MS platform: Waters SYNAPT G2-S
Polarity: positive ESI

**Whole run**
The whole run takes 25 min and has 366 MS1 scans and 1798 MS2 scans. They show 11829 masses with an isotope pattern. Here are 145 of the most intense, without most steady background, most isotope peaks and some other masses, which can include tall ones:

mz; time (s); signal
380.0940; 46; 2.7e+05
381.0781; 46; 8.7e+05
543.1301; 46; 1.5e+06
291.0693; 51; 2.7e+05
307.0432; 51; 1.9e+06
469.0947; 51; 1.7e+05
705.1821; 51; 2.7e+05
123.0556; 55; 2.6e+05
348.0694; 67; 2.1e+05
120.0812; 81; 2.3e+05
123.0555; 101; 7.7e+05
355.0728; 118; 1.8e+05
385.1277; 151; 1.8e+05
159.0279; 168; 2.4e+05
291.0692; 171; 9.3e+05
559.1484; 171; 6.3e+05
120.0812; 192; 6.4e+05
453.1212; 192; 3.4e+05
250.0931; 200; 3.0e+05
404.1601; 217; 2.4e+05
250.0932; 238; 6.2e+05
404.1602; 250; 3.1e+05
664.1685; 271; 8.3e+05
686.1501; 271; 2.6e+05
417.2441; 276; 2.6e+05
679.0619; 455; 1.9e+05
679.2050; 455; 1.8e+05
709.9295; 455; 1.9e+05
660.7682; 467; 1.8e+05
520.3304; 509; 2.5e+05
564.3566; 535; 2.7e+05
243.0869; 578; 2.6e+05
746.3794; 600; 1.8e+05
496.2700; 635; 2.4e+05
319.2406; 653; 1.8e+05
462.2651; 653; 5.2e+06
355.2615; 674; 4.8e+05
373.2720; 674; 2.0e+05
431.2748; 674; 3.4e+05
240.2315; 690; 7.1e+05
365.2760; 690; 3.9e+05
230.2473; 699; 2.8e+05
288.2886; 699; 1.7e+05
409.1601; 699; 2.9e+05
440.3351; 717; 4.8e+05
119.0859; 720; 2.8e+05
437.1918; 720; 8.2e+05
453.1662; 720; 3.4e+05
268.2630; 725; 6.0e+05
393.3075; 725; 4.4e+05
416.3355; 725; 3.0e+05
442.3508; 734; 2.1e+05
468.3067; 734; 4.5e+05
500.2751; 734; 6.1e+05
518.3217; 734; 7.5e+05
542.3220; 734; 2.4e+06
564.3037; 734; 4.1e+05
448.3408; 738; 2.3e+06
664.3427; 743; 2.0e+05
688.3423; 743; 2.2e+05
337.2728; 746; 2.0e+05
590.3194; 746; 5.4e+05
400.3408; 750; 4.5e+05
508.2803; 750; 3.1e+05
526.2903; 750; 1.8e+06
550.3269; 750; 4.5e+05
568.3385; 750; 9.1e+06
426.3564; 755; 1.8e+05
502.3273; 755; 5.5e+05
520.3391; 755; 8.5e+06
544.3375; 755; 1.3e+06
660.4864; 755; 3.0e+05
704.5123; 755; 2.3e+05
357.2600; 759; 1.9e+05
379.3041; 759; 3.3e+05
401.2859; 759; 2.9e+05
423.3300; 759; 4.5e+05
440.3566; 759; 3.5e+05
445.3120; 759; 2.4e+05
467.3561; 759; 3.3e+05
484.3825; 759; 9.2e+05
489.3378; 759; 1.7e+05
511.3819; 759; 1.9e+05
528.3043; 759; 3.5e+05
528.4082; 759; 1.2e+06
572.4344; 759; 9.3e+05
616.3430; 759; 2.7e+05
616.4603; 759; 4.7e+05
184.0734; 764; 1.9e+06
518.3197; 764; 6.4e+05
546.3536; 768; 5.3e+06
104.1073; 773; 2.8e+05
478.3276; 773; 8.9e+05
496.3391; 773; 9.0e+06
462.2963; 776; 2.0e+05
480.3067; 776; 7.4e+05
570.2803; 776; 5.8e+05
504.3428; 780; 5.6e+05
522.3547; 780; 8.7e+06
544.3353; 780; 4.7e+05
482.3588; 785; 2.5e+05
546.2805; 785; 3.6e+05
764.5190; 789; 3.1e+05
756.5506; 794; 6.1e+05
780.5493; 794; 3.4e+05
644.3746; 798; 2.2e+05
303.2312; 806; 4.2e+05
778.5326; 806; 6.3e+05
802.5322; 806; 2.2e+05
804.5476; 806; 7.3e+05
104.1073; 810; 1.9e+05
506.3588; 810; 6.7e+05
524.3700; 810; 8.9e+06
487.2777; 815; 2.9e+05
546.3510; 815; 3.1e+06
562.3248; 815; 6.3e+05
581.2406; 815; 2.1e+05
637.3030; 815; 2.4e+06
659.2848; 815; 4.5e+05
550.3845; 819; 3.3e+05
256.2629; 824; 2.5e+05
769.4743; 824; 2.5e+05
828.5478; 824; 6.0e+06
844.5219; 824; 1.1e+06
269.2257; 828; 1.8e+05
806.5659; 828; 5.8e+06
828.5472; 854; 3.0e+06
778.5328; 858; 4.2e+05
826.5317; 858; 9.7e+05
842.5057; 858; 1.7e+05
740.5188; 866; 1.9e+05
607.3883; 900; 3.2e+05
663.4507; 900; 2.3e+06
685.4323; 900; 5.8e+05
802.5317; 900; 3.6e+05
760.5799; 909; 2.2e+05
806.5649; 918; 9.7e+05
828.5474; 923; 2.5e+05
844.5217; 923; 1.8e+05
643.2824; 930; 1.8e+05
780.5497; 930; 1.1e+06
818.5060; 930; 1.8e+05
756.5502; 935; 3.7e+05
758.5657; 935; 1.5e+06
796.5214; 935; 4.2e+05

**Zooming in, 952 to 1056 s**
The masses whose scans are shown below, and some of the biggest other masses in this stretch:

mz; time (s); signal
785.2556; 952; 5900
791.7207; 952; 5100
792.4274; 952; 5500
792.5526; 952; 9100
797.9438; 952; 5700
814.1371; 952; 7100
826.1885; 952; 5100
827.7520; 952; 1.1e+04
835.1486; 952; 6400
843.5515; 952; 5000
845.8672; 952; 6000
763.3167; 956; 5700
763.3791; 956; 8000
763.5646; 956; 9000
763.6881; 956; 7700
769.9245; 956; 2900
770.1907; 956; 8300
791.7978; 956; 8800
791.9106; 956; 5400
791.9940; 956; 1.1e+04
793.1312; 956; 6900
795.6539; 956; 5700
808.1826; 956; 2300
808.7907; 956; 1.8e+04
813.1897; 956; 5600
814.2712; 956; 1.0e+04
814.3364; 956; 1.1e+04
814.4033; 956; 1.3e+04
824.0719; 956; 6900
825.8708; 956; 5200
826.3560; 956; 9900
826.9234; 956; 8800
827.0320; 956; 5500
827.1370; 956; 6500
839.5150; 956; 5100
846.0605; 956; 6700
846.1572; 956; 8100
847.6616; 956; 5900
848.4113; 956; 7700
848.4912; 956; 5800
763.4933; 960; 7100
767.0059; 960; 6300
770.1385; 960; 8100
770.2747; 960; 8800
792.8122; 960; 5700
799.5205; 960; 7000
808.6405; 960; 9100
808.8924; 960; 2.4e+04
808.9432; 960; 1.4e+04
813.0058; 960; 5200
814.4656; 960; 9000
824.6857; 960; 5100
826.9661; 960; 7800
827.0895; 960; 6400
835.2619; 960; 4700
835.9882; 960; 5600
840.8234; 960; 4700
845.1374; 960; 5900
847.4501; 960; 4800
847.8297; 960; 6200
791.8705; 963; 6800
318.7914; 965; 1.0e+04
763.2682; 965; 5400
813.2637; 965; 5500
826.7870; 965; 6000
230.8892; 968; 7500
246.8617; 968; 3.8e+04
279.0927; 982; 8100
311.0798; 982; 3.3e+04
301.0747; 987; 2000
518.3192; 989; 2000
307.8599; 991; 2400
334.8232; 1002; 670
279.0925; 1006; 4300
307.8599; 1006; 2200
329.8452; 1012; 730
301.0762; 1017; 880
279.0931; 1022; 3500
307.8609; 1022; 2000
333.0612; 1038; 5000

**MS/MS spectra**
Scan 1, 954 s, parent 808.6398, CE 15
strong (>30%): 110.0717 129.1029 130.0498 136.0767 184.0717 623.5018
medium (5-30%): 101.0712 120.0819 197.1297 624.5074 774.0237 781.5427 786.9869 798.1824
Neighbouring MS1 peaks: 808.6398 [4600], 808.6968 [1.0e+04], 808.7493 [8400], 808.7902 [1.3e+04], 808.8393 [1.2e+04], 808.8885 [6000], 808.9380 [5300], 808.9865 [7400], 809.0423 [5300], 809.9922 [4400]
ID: Low-mass fragments fit 136.0767 C8H10NO+, 130.0498 C5H8NO3+, 129.1029 C6H13N2O+, 101.0712 C4H9N2O+. Possible markers: 136.0767 (tyrosine immonium). The spectrum may be mixed.

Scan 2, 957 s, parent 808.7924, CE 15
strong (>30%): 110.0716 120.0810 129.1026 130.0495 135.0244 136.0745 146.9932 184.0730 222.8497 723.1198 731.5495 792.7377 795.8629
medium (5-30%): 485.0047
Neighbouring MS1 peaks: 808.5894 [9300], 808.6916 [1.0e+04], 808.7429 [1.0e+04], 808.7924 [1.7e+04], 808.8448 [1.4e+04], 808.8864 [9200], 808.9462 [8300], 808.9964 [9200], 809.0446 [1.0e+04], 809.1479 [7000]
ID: Low-mass fragments fit 130.0495 C5H8NO3+, 129.1026 C6H13N2O+, 120.0810 C8H10N+. Possible markers: 120.0810 (phenylalanine immonium). The spectrum may be mixed.

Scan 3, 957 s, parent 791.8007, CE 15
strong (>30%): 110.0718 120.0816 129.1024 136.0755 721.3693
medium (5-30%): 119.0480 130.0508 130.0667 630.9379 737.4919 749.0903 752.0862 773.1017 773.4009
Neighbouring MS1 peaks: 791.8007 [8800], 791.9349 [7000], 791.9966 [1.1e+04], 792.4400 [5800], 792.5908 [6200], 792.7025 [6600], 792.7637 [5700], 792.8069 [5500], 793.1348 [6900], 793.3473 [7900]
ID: Low-mass fragments fit 130.0508 C5H8NO3+, 129.1024 C6H13N2O+, 120.0816 C8H10N+. Possible markers: 120.0816 (phenylalanine immonium). The spectrum may be mixed.

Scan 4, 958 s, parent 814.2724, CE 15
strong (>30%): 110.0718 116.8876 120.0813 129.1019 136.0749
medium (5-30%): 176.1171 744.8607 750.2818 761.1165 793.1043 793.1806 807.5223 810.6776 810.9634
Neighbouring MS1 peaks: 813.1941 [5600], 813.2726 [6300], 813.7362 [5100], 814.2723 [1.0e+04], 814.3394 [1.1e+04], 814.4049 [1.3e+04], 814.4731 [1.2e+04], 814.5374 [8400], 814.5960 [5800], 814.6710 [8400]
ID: Low-mass fragments fit 120.0813 C8H10N+. Possible markers: 120.0813 (phenylalanine immonium). The spectrum may be mixed.

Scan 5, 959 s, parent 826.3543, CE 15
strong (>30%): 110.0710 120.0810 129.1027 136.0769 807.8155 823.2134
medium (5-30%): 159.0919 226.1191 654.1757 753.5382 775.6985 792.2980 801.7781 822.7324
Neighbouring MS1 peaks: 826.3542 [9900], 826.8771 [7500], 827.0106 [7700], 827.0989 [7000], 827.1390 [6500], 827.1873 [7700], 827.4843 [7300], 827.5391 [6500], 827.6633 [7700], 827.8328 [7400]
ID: Low-mass fragments fit 159.0919 C10H11N2+, 129.1027 C6H13N2O+, 120.0810 C8H10N+, 110.0710 C5H8N3+. Possible markers: 159.0919 (tryptophan immonium), 120.0810 (phenylalanine immonium), 110.0710 (histidine immonium). The spectrum may be mixed.

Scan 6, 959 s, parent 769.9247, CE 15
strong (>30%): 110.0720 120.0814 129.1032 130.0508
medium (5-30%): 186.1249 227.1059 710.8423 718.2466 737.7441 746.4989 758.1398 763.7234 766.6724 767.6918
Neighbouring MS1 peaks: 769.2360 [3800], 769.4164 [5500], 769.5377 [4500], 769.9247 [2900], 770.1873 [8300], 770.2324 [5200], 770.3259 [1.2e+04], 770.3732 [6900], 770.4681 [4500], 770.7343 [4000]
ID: Low-mass fragments fit 130.0508 C5H8NO3+, 129.1032 C6H13N2O+, 120.0814 C8H10N+. Possible markers: 120.0814 (phenylalanine immonium). The spectrum may be mixed.

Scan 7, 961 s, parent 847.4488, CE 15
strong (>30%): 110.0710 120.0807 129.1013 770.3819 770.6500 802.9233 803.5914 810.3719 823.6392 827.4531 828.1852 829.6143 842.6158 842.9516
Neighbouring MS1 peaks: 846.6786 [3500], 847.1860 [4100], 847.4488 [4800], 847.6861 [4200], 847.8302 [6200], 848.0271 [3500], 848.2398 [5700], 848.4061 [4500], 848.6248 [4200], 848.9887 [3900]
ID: Low-mass fragments fit 120.0807 C8H10N+, 110.0710 C5H8N3+. Possible markers: 120.0807 (phenylalanine immonium), 110.0710 (histidine immonium). The spectrum may be mixed.

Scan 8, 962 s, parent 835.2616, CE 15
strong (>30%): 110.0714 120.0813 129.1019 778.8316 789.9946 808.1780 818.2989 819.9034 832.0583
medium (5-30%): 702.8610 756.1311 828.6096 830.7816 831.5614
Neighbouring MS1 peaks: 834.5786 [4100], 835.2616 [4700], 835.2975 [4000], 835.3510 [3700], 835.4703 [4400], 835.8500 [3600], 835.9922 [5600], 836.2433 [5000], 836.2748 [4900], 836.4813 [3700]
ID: Low-mass fragments fit 120.0813 C8H10N+, 110.0714 C5H8N3+. Possible markers: 120.0813 (phenylalanine immonium), 110.0714 (histidine immonium). The spectrum may be mixed.

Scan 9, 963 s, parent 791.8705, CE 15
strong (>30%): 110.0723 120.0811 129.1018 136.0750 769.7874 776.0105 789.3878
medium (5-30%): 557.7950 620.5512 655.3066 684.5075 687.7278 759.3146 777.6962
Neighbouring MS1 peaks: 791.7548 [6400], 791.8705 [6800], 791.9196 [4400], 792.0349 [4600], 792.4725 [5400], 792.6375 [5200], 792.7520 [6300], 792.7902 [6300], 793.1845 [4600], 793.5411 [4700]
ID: Low-mass fragments fit 120.0811 C8H10N+. Possible markers: 120.0811 (phenylalanine immonium). The spectrum may be mixed.

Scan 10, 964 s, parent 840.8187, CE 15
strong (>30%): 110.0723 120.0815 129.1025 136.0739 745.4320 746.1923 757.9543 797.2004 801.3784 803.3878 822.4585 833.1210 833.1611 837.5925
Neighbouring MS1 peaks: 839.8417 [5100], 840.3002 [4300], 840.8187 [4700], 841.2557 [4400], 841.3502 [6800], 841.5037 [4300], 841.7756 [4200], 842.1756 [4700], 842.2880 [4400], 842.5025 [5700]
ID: Low-mass fragments fit 129.1025 C6H13N2O+, 120.0815 C8H10N+. Possible markers: 120.0815 (phenylalanine immonium). The spectrum may be mixed.

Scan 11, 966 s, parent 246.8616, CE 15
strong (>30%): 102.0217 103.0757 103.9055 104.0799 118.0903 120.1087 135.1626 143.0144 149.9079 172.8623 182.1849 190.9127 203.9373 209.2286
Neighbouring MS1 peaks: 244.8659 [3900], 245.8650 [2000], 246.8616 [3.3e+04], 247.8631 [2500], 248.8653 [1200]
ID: Mass differences fit C2H2O3 to 172.8623.

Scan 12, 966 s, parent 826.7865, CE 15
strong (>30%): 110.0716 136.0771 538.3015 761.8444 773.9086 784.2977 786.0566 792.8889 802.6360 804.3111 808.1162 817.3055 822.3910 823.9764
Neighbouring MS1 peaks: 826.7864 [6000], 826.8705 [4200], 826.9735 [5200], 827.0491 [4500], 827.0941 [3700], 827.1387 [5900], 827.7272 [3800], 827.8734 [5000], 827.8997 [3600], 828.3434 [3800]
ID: No annotation. The spectrum may be mixed.

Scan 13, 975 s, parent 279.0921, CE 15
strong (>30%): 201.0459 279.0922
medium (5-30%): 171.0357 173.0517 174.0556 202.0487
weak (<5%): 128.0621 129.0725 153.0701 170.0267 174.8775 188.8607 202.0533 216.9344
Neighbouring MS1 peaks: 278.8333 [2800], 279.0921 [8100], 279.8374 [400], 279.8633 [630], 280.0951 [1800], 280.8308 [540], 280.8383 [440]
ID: Tentatively Triphenylphosphine oxide, O=P(c1ccccc1)(c1ccccc1)c1ccccc1 (C18H15OP, [M+H]+). Class: Benzene and substituted derivatives. This scan alone may not settle the call.
Assigned peaks: m/z 279.0922 C18H16OP+ precursor; m/z 201.0459 C12H10OP+ (C6H6 lost)
Possible structures for C18H15OP [M+H]+ (probability): 0.70 Triphenylphosphine oxide, O=P(c1ccccc1)(c1ccccc1)c1ccccc1; 0.30 other

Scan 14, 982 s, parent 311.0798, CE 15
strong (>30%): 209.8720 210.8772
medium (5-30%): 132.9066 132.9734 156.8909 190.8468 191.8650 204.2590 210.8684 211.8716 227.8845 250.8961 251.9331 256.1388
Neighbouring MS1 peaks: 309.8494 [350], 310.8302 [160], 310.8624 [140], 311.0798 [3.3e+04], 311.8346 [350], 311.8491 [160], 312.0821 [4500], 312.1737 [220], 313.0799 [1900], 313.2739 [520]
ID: Unassigned.

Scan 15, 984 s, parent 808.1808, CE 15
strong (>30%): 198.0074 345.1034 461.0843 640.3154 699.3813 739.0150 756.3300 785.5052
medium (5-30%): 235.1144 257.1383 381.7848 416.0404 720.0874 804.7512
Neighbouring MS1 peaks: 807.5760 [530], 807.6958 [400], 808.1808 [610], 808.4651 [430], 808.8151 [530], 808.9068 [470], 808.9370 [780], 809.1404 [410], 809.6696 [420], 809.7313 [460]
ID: Best ion formula, uncertain: C40H35NNaO16+. Another ion of the same compound would help confirm this. Some main peaks are unassigned, so the spectrum may be mixed. The spectrum may be mixed.

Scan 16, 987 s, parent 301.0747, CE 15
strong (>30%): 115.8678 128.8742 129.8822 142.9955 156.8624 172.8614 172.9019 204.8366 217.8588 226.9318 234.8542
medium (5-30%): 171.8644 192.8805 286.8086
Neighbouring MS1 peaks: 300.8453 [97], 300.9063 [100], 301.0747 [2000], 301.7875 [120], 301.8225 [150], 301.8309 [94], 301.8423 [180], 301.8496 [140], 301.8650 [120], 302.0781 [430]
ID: Composition C18H15NaOP+; not identified further. Another ion of the same compound would help confirm this. Some main peaks are unassigned, so the spectrum may be mixed.

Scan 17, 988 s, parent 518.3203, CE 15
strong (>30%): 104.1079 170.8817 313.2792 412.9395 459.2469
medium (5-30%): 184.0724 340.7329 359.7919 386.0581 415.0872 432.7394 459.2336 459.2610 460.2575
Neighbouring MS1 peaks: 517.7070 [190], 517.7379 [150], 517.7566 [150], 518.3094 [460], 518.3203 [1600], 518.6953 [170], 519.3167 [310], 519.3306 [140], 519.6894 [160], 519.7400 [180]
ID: Best ion formula, uncertain: C24H50NNaO7P+. Some main peaks are unassigned, so the spectrum may be mixed. The spectrum may be mixed.

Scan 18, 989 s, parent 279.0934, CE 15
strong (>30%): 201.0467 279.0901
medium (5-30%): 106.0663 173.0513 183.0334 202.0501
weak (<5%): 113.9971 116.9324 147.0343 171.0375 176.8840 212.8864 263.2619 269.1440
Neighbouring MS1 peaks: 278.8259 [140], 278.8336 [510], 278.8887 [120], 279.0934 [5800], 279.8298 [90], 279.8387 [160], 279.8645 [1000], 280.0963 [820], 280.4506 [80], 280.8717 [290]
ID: [M+H]+ of C18H15OP, probably Triphenylphosphine oxide, O=P(c1ccccc1)(c1ccccc1)c1ccccc1. Class: Benzene and substituted derivatives. This scan alone may not settle the call.
Assigned peaks: m/z 201.0467 C12H10OP+ (C6H6 lost)
Possible structures for C18H15OP [M+H]+ (probability): 0.78 Triphenylphosphine oxide, O=P(c1ccccc1)(c1ccccc1)c1ccccc1; 0.22 other

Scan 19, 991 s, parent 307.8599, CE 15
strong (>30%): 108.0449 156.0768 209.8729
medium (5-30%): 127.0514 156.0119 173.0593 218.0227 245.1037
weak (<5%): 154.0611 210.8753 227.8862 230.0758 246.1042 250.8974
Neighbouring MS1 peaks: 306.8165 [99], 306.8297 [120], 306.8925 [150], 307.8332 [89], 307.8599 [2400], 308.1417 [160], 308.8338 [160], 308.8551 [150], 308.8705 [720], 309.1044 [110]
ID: Likely inorganic or metal-containing ion. This scan alone may not settle the call.

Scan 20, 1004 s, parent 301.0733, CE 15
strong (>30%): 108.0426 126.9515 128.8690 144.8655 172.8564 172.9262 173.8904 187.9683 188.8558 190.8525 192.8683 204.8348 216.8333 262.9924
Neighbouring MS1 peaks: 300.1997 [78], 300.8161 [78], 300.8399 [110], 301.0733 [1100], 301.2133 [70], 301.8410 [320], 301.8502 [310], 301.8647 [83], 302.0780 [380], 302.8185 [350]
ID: Composition C18H15NaOP+; not identified further. Another ion of the same compound would help confirm this. Some main peaks are unassigned, so the spectrum may be mixed.

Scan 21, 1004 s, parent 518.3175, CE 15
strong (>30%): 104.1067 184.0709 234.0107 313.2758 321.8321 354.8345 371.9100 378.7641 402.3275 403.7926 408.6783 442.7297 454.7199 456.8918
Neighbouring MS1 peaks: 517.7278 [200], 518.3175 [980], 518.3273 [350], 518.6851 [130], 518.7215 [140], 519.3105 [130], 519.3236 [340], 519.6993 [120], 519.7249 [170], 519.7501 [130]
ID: Best ion formula, uncertain: C24H50NNaO7P+. This scan alone may not settle the call. Some main peaks are unassigned, so the spectrum may be mixed. The spectrum may be mixed.

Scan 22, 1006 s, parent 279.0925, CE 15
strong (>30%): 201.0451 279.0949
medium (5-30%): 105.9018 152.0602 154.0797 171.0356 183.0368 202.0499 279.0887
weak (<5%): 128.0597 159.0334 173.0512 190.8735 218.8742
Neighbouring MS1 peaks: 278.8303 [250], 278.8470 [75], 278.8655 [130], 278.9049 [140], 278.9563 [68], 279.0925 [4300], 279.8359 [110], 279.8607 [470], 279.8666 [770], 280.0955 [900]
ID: Best ion formula, uncertain: C18H16OP+. This scan alone may not settle the call.

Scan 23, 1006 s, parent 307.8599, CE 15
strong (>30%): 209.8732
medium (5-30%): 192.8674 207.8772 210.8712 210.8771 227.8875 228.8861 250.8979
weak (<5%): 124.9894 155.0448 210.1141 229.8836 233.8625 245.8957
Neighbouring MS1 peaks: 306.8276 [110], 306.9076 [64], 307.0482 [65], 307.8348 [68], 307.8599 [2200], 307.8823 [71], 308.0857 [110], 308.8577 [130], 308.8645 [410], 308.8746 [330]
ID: Likely inorganic or metal-containing ion.

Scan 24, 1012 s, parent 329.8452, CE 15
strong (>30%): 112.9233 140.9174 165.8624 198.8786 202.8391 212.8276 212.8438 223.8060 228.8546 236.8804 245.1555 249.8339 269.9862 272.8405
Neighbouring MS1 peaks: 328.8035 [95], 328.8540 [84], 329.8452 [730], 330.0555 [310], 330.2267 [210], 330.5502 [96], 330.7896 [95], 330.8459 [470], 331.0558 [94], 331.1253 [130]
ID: No annotation. The spectrum may be mixed.

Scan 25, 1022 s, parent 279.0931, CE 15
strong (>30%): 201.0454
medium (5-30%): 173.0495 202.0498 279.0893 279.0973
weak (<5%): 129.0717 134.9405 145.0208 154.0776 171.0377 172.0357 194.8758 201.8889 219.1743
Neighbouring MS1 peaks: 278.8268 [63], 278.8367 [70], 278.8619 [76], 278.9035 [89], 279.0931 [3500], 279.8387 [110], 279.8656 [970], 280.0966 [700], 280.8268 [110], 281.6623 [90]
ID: Composition C18H16OP+; not identified further. This scan alone may not settle the call.

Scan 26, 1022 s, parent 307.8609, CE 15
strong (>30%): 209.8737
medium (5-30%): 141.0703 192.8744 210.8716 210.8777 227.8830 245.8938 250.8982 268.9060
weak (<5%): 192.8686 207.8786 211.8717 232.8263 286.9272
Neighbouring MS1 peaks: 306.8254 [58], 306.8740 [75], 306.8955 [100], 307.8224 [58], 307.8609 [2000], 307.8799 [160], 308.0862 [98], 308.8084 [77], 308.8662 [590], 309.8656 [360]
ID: Likely inorganic or metal-containing ion.

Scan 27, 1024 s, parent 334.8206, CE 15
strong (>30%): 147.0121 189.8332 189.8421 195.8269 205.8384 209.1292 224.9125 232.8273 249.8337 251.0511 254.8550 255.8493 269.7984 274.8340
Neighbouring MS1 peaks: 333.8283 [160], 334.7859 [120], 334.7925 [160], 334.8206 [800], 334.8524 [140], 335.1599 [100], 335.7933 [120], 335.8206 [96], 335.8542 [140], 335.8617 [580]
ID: Mass differences fit HPO3 to 254.8550. The spectrum may be mixed.

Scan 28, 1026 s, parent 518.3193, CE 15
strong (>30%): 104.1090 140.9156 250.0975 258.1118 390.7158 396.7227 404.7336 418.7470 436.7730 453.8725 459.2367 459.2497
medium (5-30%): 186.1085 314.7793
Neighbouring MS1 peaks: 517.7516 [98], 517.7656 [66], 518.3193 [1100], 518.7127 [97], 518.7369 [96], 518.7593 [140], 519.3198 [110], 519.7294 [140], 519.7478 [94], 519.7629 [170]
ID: Best ion formula, uncertain: C24H50NNaO7P+. Some main peaks are unassigned, so the spectrum may be mixed. The spectrum may be mixed.

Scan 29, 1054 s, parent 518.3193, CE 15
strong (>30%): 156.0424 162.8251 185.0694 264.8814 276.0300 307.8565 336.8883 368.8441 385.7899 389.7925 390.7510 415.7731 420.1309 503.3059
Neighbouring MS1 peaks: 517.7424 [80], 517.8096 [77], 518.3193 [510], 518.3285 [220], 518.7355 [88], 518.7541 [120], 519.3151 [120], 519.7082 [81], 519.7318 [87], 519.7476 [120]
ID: Best ion formula, uncertain: C24H50NNaO7P+. Some main peaks are unassigned, so the spectrum may be mixed. The spectrum may be mixed.

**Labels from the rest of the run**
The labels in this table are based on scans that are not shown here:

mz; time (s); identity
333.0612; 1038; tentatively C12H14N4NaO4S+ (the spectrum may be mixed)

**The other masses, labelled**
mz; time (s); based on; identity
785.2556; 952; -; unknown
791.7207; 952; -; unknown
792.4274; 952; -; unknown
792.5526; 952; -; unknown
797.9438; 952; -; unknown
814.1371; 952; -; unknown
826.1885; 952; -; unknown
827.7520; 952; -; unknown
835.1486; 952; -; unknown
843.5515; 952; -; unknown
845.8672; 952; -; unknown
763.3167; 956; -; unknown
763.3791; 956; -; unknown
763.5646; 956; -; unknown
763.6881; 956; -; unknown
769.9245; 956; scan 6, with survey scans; probably an isotope peak of 767.9206
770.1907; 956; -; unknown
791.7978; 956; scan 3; unknown
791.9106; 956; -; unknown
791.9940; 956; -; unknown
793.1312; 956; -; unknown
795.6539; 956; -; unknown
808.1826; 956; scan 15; tentatively C40H35NNaO16+ (the spectrum may be mixed)
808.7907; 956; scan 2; unknown
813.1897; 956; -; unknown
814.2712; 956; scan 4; unknown
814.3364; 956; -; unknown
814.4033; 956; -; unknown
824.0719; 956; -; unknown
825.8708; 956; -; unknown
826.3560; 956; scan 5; unknown
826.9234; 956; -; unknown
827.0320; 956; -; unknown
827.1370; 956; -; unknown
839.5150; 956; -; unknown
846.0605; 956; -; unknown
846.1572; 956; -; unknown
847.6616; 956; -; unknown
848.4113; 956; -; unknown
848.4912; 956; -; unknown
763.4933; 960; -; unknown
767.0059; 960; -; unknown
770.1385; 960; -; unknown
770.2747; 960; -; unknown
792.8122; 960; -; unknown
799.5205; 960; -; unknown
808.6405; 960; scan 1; unknown
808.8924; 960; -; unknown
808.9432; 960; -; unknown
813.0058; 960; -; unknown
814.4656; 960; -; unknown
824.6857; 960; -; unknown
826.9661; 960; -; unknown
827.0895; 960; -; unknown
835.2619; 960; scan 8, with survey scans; probably an isotope peak of 834.9300
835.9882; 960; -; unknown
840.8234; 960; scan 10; unknown
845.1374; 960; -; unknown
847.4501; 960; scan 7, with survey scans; probably an isotope peak of 847.1050
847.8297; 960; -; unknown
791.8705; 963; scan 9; unknown
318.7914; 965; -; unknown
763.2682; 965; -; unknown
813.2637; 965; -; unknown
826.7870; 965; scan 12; unknown
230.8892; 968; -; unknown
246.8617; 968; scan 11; unknown
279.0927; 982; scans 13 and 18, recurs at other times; likely Triphenylphosphine oxide, C18H15OP [M+H]+, usually a lab contaminant (perhaps background, or a peak's tail)
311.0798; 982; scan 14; unknown
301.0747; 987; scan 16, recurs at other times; probably C18H15NaOP+ (the spectrum may be mixed) (perhaps background, or a peak's tail)
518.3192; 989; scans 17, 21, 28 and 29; tentatively C24H50NNaO7P+ (the spectrum may be mixed)
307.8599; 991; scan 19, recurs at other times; probably an inorganic or metal-containing ion (perhaps background, or a peak's tail)
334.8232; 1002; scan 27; unknown
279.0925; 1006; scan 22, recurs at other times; tentatively C18H16OP+ (perhaps background, or a peak's tail)
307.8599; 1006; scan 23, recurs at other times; probably an inorganic or metal-containing ion (perhaps background, or a peak's tail)
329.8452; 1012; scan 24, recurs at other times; unknown (perhaps background, or a peak's tail)
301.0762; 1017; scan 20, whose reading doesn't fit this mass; unknown
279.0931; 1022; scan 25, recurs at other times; probably C18H16OP+ (perhaps background, or a peak's tail)
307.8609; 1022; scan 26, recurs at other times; probably an inorganic or metal-containing ion (perhaps background, or a peak's tail)